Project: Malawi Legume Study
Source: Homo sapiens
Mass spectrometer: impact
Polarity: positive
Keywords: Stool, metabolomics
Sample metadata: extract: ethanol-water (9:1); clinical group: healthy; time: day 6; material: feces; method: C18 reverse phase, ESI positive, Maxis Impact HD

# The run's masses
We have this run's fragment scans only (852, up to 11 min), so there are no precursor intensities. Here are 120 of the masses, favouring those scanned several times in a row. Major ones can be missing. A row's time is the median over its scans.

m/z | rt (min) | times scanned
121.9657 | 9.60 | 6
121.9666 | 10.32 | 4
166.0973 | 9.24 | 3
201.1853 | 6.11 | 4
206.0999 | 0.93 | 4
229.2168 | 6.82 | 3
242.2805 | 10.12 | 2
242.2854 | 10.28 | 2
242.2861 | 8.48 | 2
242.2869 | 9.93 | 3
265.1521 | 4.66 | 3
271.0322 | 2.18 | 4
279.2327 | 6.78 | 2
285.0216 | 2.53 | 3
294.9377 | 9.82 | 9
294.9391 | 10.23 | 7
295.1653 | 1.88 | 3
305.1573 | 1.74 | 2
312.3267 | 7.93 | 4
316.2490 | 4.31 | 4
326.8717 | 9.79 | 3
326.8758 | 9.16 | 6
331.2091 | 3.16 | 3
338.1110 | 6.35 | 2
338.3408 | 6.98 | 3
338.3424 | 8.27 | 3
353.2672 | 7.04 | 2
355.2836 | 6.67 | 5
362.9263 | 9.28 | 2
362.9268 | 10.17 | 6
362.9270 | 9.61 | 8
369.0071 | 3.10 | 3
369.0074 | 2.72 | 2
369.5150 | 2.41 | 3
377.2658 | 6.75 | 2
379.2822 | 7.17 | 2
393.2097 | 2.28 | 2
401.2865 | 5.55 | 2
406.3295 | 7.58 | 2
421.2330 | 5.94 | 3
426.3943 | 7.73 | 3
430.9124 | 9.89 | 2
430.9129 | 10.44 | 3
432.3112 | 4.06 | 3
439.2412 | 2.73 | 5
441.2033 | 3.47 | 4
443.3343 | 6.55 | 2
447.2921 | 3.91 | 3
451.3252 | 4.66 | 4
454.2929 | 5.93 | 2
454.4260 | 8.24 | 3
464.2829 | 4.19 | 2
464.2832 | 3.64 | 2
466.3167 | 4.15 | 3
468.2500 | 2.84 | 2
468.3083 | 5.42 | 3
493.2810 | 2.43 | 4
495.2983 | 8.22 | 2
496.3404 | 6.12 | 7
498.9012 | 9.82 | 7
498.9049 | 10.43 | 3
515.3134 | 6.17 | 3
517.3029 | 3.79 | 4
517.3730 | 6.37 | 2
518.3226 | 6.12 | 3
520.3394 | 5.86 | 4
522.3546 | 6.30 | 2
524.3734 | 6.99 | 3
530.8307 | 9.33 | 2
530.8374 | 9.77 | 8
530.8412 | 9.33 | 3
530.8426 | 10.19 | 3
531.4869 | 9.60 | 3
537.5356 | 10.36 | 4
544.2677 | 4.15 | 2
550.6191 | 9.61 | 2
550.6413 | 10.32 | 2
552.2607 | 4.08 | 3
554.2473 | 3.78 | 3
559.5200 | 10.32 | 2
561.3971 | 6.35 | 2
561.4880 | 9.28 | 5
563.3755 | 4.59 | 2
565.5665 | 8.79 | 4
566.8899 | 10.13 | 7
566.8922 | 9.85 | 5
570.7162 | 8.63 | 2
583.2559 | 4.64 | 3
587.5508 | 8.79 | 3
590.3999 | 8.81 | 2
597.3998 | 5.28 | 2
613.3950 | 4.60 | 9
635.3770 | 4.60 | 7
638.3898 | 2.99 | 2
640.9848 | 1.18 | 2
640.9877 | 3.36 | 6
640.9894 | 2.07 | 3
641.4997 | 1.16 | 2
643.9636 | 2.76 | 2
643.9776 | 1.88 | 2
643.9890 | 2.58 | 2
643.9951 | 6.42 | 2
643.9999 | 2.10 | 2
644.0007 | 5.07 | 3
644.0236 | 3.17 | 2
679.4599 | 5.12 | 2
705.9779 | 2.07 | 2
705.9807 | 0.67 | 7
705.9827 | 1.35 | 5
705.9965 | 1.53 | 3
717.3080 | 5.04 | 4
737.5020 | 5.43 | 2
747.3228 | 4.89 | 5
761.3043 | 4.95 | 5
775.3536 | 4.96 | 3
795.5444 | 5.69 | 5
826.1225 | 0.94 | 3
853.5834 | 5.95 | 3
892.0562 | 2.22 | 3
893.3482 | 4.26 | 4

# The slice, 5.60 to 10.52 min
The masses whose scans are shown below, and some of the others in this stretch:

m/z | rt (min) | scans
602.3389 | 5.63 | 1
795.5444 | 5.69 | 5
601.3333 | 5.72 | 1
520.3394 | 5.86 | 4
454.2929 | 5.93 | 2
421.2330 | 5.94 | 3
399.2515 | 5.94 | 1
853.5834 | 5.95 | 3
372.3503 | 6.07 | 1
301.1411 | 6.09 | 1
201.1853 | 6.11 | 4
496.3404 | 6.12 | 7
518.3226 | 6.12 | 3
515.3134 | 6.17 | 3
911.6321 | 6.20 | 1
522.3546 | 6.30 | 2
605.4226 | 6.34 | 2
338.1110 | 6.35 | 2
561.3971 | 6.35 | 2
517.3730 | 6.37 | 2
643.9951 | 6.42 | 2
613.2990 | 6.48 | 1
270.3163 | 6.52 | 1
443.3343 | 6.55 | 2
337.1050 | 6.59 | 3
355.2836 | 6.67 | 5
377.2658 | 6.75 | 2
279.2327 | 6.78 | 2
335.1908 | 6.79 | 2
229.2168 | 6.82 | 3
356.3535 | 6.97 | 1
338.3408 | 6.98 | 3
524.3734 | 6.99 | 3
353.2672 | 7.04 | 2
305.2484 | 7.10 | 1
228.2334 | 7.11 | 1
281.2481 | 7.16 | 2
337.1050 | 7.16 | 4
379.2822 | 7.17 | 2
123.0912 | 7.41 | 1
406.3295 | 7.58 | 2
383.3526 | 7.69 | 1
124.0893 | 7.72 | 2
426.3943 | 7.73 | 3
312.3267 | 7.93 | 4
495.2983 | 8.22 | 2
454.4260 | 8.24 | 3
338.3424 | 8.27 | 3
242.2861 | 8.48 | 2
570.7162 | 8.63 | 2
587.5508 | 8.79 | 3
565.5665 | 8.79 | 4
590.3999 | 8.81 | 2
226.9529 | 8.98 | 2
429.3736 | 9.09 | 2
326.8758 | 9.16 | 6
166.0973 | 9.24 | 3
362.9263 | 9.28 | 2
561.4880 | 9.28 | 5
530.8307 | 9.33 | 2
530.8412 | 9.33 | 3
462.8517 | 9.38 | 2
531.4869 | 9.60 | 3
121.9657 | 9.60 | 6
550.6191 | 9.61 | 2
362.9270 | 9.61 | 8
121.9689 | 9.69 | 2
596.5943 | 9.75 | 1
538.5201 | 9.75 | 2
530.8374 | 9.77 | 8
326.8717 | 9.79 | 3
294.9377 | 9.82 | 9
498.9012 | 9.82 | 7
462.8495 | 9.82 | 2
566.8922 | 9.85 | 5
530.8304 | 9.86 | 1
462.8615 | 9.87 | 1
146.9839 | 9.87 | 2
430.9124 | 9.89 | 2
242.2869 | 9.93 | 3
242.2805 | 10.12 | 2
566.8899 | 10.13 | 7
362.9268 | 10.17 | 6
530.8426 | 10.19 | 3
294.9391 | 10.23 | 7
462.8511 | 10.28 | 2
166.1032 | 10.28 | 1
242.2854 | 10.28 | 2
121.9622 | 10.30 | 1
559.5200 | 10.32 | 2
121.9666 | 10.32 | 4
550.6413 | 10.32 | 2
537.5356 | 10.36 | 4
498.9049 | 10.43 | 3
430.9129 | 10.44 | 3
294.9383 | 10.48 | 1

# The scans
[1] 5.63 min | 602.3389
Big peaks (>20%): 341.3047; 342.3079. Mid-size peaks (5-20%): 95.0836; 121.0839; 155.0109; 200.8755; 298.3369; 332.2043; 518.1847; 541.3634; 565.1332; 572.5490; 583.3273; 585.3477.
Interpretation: Tentatively the lipid LPI 18:0 (C27H53O12P, [M+H]+). The selected precursor is its M+1 isotope peak. Confidence 0.63.

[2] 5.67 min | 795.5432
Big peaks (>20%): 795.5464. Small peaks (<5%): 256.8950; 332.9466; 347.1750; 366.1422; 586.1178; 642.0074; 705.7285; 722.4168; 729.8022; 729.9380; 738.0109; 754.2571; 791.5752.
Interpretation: Best ion formula, uncertain: C39H80NaO14+. This ion alone may not settle the call.

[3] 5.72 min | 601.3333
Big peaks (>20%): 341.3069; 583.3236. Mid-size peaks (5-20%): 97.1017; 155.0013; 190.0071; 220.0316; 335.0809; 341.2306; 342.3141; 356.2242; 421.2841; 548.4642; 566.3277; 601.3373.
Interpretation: Tentatively the lipid LPI 18:0 (C27H53O12P, [M+H]+). Confidence 0.58.
Fragment ions: m/z 601.3373 C27H54O12P+ (precursor); m/z 583.3236 C27H52O11P+ (loss of H2O); m/z 421.2841 C25H42O3P+; m/z 341.3069 C21H41O3+; m/z 341.2306 C19H33O5+; m/z 97.1017 C7H13+

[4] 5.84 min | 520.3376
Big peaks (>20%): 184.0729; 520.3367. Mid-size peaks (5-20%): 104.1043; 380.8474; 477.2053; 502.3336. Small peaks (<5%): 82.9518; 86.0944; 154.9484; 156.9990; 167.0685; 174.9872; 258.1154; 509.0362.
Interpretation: Tentatively the lipid LPC 18:2 (C26H50NO7P, [M+H]+). Confidence 0.58.
Fragment ions: m/z 520.3367 C26H51NO7P+ (precursor); m/z 502.3336 C26H49NO6P+ (loss of H2O); m/z 184.0729 C5H15NO4P+

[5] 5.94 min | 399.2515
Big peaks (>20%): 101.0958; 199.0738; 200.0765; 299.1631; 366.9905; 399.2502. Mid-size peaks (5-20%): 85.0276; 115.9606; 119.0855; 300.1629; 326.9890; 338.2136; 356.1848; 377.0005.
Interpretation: [M+H]+ of C18H39O7P; a weak lead is Tri(butoxyethyl)phosphate, CCCCOCCOP(=O)(OCCOCCCC)OCCOCCCC or something close to it. Confidence 0.58. Likely class: Organic phosphoric acids and derivatives.
Candidates for C18H39O7P [M+H]+, with the chance of each: Tri(butoxyethyl)phosphate, CCCCOC(C)OP(=O)(OC(C)OCCCC)OC(C)OCCCC: 0.43; tris[1-(2-methylpropoxy)ethyl] phosphate, CC(C)COC(C)OP(=O)(OC(C)OCC(C)C)OC(C)OCC(C)C: 0.04; not listed: 0.53
Fragment ions: m/z 399.2502 C18H40O7P+ (precursor); m/z 299.1631 C12H28O6P+; m/z 199.0738 C6H16O5P+; m/z 119.0855 C9H11+; m/z 101.0958 C6H13O+; m/z 85.0276 C4H5O2+

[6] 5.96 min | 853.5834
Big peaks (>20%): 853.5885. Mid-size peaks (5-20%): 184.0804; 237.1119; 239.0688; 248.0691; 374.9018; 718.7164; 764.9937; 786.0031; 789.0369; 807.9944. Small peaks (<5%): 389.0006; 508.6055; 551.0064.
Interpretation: The ion is C42H86NaO15+. This ion alone may not settle the call.

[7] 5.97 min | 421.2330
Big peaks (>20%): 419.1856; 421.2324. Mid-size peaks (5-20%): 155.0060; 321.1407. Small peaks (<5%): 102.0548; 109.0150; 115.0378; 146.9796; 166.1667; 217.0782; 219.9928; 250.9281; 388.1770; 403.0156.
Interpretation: Elutes with scan 5, and together they fit one molecule, C18H39O7P, as [M+H]+ there and [M+Na]+ here. So this ion is probably C18H39NaO7P+.

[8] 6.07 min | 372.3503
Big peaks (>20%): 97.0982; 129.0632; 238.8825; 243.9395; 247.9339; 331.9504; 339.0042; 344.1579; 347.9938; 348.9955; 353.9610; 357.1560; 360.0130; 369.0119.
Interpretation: Best ion formula, uncertain: C22H46NO3+. This scan alone may not settle the call. Much of the strong signal is not assigned to this ion.

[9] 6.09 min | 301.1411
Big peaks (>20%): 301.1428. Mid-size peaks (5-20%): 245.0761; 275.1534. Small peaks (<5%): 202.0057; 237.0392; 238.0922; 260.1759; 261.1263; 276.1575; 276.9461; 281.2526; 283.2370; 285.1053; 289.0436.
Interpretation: Best ion formula, uncertain: C16H22NaO4+. This scan alone may not settle the call.

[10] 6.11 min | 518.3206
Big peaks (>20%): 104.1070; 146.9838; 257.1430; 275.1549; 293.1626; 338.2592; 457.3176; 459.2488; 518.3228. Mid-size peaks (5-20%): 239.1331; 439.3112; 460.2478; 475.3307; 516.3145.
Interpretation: Tentatively the lipid PC O-16:0 (C24H50NO7P, [M+Na]+). Confidence 0.52.
Fragment ions: m/z 518.3228 C24H50NNaO7P+ (precursor); m/z 459.2488 C21H41NaO7P+ (loss of C3H9N); m/z 146.9838 C4H4O4P+; m/z 104.1070 C5H14NO+

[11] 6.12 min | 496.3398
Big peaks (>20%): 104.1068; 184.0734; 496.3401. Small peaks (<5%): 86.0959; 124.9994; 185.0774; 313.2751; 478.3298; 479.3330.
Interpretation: Appears at about the same time as scan 10, and the two masses fit one molecule, C24H50NO7P, as [M+Na]+ there and [M+H]+ here. Level 3: LPC 16:0 | C24H50NO7P | [M+H]+. The spectrum gives chain length, not branching or attachment site.
Fragment ions: m/z 496.3401 C24H51NO7P+ (precursor); m/z 478.3298 C24H49NO6P+ (loss of H2O); m/z 313.2751 C19H37O3+; m/z 184.0734 C5H15NO4P+; m/z 124.9994 C2H6O4P+; m/z 104.1068 C5H14NO+

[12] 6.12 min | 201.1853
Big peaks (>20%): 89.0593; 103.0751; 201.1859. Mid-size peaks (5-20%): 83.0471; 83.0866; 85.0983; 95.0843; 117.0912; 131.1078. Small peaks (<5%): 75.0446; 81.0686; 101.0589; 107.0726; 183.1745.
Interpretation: Ion C12H25O2+, likely [M+H]+ of C12H24O2; structure open. Confidence 0.95. Likely class: Fatty Acyls.
Fragment ions: m/z 201.1859 C12H25O2+ (precursor); m/z 183.1745 C12H23O+ (loss of H2O); m/z 131.1078 C7H15O2+ (loss of C5H10); m/z 117.0912 C6H13O2+ (loss of C6H12); m/z 103.0751 C5H11O2+ (loss of C7H14); m/z 101.0589 C5H9O2+; m/z 95.0843 C7H11+; m/z 83.0866 C6H11+; m/z 81.0686 C6H9+; m/z 75.0446 C3H7O2+

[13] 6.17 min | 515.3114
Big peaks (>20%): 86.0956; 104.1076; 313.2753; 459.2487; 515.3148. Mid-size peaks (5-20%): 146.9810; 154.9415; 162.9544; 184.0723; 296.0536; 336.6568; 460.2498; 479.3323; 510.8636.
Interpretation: Best ion formula, uncertain: C29H43N2O6+. Confidence 0.57.
Fragment ions: m/z 515.3148 C29H43N2O6+ (precursor); m/z 459.2487 C25H35N2O6+ (loss of C4H8); m/z 313.2753 C19H37O3+; m/z 104.1076 C5H14NO+; m/z 86.0956 C5H12N+

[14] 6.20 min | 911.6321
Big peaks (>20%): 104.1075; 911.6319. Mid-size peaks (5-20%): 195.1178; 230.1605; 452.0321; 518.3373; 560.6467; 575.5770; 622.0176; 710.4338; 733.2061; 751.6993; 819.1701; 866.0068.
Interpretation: The ion is C45H92NaO16+. This ion alone may not settle the call.

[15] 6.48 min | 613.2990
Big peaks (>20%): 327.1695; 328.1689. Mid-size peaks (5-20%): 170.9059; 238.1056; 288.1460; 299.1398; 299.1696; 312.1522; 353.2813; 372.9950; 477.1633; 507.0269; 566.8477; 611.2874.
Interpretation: Best ion formula, uncertain: C35H41N4O6+. Confidence 0.74. Likely class: Tetrapyrroles and derivatives. This scan alone may not settle the call.
Candidates for C35H40N4O6 [M+H]+, with the chance of each: C=CC1=C(C)C(=C(C)c2[nH]c(C(C)c3[nH]c(C=C4NC(=O)C(C)=C4C=C)c(C)c3CCC(=O)O)c(CCC(=O)O)c2C)NC1=O: 0.11; not listed: 0.89
Fragment ions: m/z 328.1689 C23H22NO+; m/z 327.1695 C19H23N2O3+; m/z 299.1696 C13H23N4O4+; m/z 299.1398 C17H19N2O3+; m/z 288.1460 C13H22NO6+

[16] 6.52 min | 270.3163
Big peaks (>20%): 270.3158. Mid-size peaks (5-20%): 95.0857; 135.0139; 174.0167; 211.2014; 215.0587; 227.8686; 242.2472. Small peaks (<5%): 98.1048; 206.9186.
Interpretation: Best ion formula, uncertain: C18H40N+.

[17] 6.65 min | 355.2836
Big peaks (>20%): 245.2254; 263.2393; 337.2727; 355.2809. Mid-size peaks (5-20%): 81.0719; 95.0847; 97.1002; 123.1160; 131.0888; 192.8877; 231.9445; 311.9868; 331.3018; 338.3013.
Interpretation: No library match. No confident formula. Losses from the precursor: H2O to 337.2727. Small ions: 97.1002 C7H13+.

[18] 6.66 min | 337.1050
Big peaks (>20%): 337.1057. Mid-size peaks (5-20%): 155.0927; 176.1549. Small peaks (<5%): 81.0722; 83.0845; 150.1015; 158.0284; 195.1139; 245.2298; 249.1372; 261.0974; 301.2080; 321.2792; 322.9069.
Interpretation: The ion is C18H18NaO5+. This ion alone may not settle the call.

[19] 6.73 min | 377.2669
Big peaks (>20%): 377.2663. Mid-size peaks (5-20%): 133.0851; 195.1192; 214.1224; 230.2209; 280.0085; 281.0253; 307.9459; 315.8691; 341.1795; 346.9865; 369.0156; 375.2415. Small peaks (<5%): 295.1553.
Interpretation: Best ion formula, uncertain: C21H38NaO4+. This scan alone may not settle the call.

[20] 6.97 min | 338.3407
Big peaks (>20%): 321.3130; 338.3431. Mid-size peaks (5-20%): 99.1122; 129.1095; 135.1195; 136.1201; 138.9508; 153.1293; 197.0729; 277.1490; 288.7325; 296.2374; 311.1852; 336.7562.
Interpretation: Best ion formula, uncertain: C22H44NO+. This scan alone may not settle the call.

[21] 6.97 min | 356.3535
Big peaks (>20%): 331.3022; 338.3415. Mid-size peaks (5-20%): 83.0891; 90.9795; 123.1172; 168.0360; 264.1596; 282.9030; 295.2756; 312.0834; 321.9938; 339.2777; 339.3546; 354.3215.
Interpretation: Ion C22H46NO2+, likely [M+H]+ of C22H45NO2; structure open. Confidence 0.77.
Fragment ions: m/z 338.3415 C22H44NO+ (loss of H2O); m/z 123.1172 C9H15+

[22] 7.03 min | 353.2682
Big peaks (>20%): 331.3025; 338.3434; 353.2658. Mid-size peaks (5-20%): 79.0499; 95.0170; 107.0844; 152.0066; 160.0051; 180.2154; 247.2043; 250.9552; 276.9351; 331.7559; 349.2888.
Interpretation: Best ion formula, uncertain: C21H37O4+. This scan alone may not settle the call.

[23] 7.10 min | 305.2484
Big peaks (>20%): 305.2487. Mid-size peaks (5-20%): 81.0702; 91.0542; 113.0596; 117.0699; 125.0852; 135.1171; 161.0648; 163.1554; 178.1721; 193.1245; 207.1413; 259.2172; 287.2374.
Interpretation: The ion is C20H33O2+.

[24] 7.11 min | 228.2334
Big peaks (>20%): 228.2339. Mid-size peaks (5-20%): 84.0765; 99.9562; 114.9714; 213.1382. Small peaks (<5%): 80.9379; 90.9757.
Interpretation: Best ion formula, uncertain: C14H30NO+. This scan alone may not settle the call.

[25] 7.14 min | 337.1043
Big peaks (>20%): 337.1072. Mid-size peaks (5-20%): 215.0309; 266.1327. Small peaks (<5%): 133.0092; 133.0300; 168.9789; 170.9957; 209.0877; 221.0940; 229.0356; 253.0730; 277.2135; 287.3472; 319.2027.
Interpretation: Best ion formula, uncertain: C18H18NaO5+. This scan alone may not settle the call.

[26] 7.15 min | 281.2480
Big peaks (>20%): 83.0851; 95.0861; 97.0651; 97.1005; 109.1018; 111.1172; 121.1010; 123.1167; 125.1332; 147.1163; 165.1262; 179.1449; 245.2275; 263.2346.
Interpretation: Ion C18H33O2+, likely [M+H]+ of C18H32O2; structure open. Confidence 0.81. Likely class: Fatty Acyls.
Fragment ions: m/z 245.2275 C18H29+ (loss of 2 H2O); m/z 165.1262 C11H17O+; m/z 147.1163 C11H15+; m/z 125.1332 C9H17+; m/z 123.1167 C9H15+; m/z 121.1010 C9H13+; m/z 111.1172 C8H15+; m/z 109.1018 C8H13+; m/z 97.1005 C7H13+; m/z 97.0651 C6H9O+; m/z 95.0861 C7H11+; m/z 83.0851 C6H11+

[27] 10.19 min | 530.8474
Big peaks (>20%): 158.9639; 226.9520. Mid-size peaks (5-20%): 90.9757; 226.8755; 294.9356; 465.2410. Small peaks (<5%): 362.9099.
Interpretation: Likely inorganic or metal-containing ion. Confidence 0.80.

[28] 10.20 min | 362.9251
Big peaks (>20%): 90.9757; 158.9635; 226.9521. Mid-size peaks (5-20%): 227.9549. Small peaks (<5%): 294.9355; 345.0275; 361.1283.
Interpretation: Likely salt cluster ion. Confidence 0.80.

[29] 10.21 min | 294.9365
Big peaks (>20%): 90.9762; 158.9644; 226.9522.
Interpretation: Likely salt cluster ion. Confidence 0.80.

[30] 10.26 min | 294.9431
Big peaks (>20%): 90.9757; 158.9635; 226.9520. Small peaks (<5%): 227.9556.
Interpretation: Likely inorganic or metal-containing ion. Confidence 0.80.

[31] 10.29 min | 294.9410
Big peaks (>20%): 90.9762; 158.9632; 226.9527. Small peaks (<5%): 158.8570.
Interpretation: Likely salt cluster ion. Confidence 0.80.

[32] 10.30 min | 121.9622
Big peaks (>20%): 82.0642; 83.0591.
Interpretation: Likely inorganic or metal-containing ion. This scan alone may not settle the call. Confidence 0.51.

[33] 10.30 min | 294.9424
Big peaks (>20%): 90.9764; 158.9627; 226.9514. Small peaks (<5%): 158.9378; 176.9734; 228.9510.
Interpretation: Likely salt cluster ion. Confidence 0.80.

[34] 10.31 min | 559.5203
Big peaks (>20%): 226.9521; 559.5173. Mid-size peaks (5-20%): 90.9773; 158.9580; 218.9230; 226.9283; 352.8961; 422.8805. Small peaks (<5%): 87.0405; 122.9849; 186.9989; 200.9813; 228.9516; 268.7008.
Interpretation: Best ion formula, uncertain: C34H68N2NaO2+. This ion alone may not settle the call.

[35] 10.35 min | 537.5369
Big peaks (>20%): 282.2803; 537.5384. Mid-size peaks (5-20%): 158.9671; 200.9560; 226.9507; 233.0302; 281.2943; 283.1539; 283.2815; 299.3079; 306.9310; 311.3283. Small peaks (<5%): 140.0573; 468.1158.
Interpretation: Best ion formula, uncertain: C34H69N2O2+. Confidence 0.61.
Candidates for C34H68N2O2 [M+H]+, with the chance of each: N-[2-(hexadecanoylamino)ethyl]hexadecanamide, CCCCCCCCCCCCCCCC(=O)NCCNC(=O)CCCCCCCCCCCCCCC: 0.32; not listed: 0.68
Fragment ions: m/z 537.5384 C34H69N2O2+ (precursor); m/z 299.3079 C18H39N2O+; m/z 282.2803 C18H36NO+; m/z 281.2943 C18H37N2+

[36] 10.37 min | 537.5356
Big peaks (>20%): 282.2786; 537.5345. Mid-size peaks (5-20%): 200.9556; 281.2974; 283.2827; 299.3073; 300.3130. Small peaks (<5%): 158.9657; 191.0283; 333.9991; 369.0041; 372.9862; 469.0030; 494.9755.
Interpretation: Ion C34H69N2O2+, likely [M+H]+ of C34H68N2O2; structure open. This scan alone may not settle the call. Confidence 0.78.
Candidates for C34H68N2O2 [M+H]+, with the chance of each: N-[2-(hexadecanoylamino)ethyl]hexadecanamide, CCCCCCCCCCCCCCCC(=O)NCCNC(=O)CCCCCCCCCCCCCCC: 0.17; 2-hexyl-N-[2-(2-hexyldecanoylamino)ethyl]decanamide, CCCCCCCCC(CCCCCC)C(=O)NCCNC(=O)C(CCCCCC)CCCCCCCC: 0.03; not listed: 0.80
Fragment ions: m/z 537.5345 C34H69N2O2+ (precursor); m/z 299.3073 C18H39N2O+; m/z 282.2786 C18H36NO+; m/z 281.2974 C18H37N2+

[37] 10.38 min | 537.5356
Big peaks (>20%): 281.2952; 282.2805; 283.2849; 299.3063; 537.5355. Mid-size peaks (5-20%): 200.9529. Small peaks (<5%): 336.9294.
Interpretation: [M+H]+ of C34H68N2O2; a weak lead is N-[2-(hexadecanoylamino)ethyl]hexadecanamide, CCCCCCCCCCCCCCCC(=O)NCCNC(=O)CCCCCCCCCCCCCCC or something close to it. Confidence 0.65. Likely class: Fatty Acyls.
Fragment ions: m/z 537.5355 C34H69N2O2+ (precursor); m/z 299.3063 C18H39N2O+; m/z 282.2805 C18H36NO+; m/z 281.2952 C18H37N2+

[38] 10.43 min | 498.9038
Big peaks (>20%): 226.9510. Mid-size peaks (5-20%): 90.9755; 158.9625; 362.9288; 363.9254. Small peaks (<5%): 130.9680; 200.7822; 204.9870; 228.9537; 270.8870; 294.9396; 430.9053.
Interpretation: Likely salt cluster ion. Confidence 0.80.

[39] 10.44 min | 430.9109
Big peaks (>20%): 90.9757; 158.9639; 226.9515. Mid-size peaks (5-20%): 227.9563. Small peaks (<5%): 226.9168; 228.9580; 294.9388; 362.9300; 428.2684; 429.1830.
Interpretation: Likely salt cluster ion. Confidence 0.80.

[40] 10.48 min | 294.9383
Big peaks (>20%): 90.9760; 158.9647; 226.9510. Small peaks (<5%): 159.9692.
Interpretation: Likely salt cluster ion. Confidence 0.80.

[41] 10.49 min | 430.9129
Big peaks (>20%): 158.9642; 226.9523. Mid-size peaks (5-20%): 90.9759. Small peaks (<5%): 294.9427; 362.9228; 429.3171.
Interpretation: Likely salt cluster ion. Confidence 0.80.

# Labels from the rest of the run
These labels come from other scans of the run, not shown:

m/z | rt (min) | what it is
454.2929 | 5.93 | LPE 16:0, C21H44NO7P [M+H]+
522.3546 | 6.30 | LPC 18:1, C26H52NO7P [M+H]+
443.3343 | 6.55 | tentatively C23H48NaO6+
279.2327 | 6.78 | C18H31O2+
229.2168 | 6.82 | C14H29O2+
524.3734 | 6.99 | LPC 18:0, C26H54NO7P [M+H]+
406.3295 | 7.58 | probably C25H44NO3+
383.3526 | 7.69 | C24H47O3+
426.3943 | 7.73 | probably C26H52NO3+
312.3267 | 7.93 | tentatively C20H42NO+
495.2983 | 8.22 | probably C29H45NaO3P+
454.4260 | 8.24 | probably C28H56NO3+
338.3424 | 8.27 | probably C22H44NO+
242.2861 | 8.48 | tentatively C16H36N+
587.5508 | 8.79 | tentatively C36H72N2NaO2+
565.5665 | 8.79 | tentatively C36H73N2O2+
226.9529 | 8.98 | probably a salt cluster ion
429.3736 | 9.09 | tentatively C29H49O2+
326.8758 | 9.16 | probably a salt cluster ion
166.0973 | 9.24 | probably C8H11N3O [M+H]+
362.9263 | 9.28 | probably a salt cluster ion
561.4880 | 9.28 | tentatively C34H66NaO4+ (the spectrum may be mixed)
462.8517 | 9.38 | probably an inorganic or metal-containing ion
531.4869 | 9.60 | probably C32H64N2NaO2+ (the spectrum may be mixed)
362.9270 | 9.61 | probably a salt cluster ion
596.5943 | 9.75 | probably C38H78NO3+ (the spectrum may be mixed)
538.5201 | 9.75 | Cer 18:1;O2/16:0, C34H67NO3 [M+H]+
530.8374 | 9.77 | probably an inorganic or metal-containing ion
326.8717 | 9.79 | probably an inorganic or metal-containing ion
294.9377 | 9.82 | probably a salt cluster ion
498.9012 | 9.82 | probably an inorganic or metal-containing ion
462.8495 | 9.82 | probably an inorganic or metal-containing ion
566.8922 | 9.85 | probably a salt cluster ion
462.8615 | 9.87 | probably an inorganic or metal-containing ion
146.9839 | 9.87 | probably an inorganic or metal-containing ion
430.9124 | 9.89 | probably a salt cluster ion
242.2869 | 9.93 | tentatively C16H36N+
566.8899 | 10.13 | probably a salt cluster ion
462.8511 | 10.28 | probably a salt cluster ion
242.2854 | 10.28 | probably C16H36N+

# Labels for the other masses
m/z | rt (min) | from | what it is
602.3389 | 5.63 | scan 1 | perhaps an isotope peak of C27H54O12P+
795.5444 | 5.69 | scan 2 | tentatively C39H80NaO14+
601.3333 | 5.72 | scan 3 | tentatively LPI 18:0, C27H53O12P [M+H]+
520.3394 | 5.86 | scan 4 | tentatively LPC 18:2, C26H50NO7P [M+H]+
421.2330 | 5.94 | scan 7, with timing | probably [M+Na]+ of the molecule that gives 399.2515 (tentatively Tri(butoxyethyl)phosphate or an isomer), usually a lab contaminant
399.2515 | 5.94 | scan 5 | tentatively Tri(butoxyethyl)phosphate or an isomer, C18H39O7P [M+H]+, usually a lab contaminant
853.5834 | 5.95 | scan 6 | probably C42H86NaO15+
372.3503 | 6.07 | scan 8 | tentatively C22H46NO3+ (the spectrum may be mixed)
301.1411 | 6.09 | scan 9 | tentatively C16H22NaO4+
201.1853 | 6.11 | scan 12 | probably C12H24O2 [M+H]+
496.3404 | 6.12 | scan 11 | LPC 16:0, C24H50NO7P [M+H]+
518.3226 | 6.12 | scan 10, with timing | probably [M+Na]+ of the molecule that gives 496.3404 (LPC 16:0)
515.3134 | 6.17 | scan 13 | tentatively C29H43N2O6+
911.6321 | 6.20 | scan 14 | probably C45H92NaO16+
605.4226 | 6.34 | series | likely an ethoxylated polymer, in a series 44.026 Da apart in neutral mass
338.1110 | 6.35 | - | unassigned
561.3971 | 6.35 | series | likely an ethoxylated polymer, in a series 44.026 Da apart in neutral mass
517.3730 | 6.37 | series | likely an ethoxylated polymer, in a series 44.026 Da apart in neutral mass
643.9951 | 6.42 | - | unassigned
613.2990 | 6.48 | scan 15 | tentatively C35H41N4O6+
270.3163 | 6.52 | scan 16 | tentatively C18H40N+
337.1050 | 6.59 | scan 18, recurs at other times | probably C18H18NaO5+ (perhaps background, or a peak's tail)
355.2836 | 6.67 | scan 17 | unassigned
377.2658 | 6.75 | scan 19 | tentatively C21H38NaO4+
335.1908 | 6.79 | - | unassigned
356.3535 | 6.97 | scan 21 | probably C22H45NO2 [M+H]+
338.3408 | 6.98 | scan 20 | tentatively C22H44NO+
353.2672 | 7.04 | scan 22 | tentatively C21H37O4+
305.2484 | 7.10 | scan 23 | probably C20H33O2+
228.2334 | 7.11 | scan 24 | tentatively C14H30NO+
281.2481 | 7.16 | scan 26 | probably C18H32O2 [M+H]+
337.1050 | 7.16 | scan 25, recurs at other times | tentatively C18H18NaO5+ (perhaps background, or a peak's tail)
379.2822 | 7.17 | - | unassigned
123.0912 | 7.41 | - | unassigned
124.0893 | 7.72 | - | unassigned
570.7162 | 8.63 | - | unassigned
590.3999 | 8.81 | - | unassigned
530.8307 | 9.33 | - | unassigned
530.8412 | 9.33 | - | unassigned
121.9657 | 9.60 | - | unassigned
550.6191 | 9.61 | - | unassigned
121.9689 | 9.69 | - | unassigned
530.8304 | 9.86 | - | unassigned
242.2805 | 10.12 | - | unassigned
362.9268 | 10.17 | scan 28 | probably a salt cluster ion
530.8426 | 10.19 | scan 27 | probably an inorganic or metal-containing ion
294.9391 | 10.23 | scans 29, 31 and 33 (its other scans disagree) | probably a salt cluster ion
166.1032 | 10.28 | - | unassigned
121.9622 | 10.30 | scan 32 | probably an inorganic or metal-containing ion
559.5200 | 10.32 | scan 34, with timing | probably [M+Na]+ of the molecule that gives 537.5356 (tentatively N-[2-(hexadecanoylamino)ethyl]hexadecanamide or an isomer), usually a lab contaminant
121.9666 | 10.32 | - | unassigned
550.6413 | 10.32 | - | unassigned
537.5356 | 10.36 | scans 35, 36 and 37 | tentatively N-[2-(hexadecanoylamino)ethyl]hexadecanamide or an isomer, C34H68N2O2 [M+H]+, usually a lab contaminant
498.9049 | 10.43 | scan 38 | probably a salt cluster ion
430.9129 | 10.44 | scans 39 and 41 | probably a salt cluster ion
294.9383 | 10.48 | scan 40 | probably a salt cluster ion

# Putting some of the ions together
- At 5.94 min, 2 masses probably come from one molecule, tentatively Tri(butoxyethyl)phosphate or an isomer (C18H39O7P), usually a lab contaminant: 399.2515 [M+H]+ and 421.2330 [M+Na]+.
- At 6.12 min, 2 masses probably come from one molecule, LPC 16:0 (C24H50NO7P): 496.3404 [M+H]+ and 518.3226 [M+Na]+.
- At 10.36 min, 2 masses probably come from one molecule, tentatively N-[2-(hexadecanoylamino)ethyl]hexadecanamide or an isomer (C34H68N2O2), usually a lab contaminant: 537.5356 [M+H]+ and 559.5200 [M+Na]+.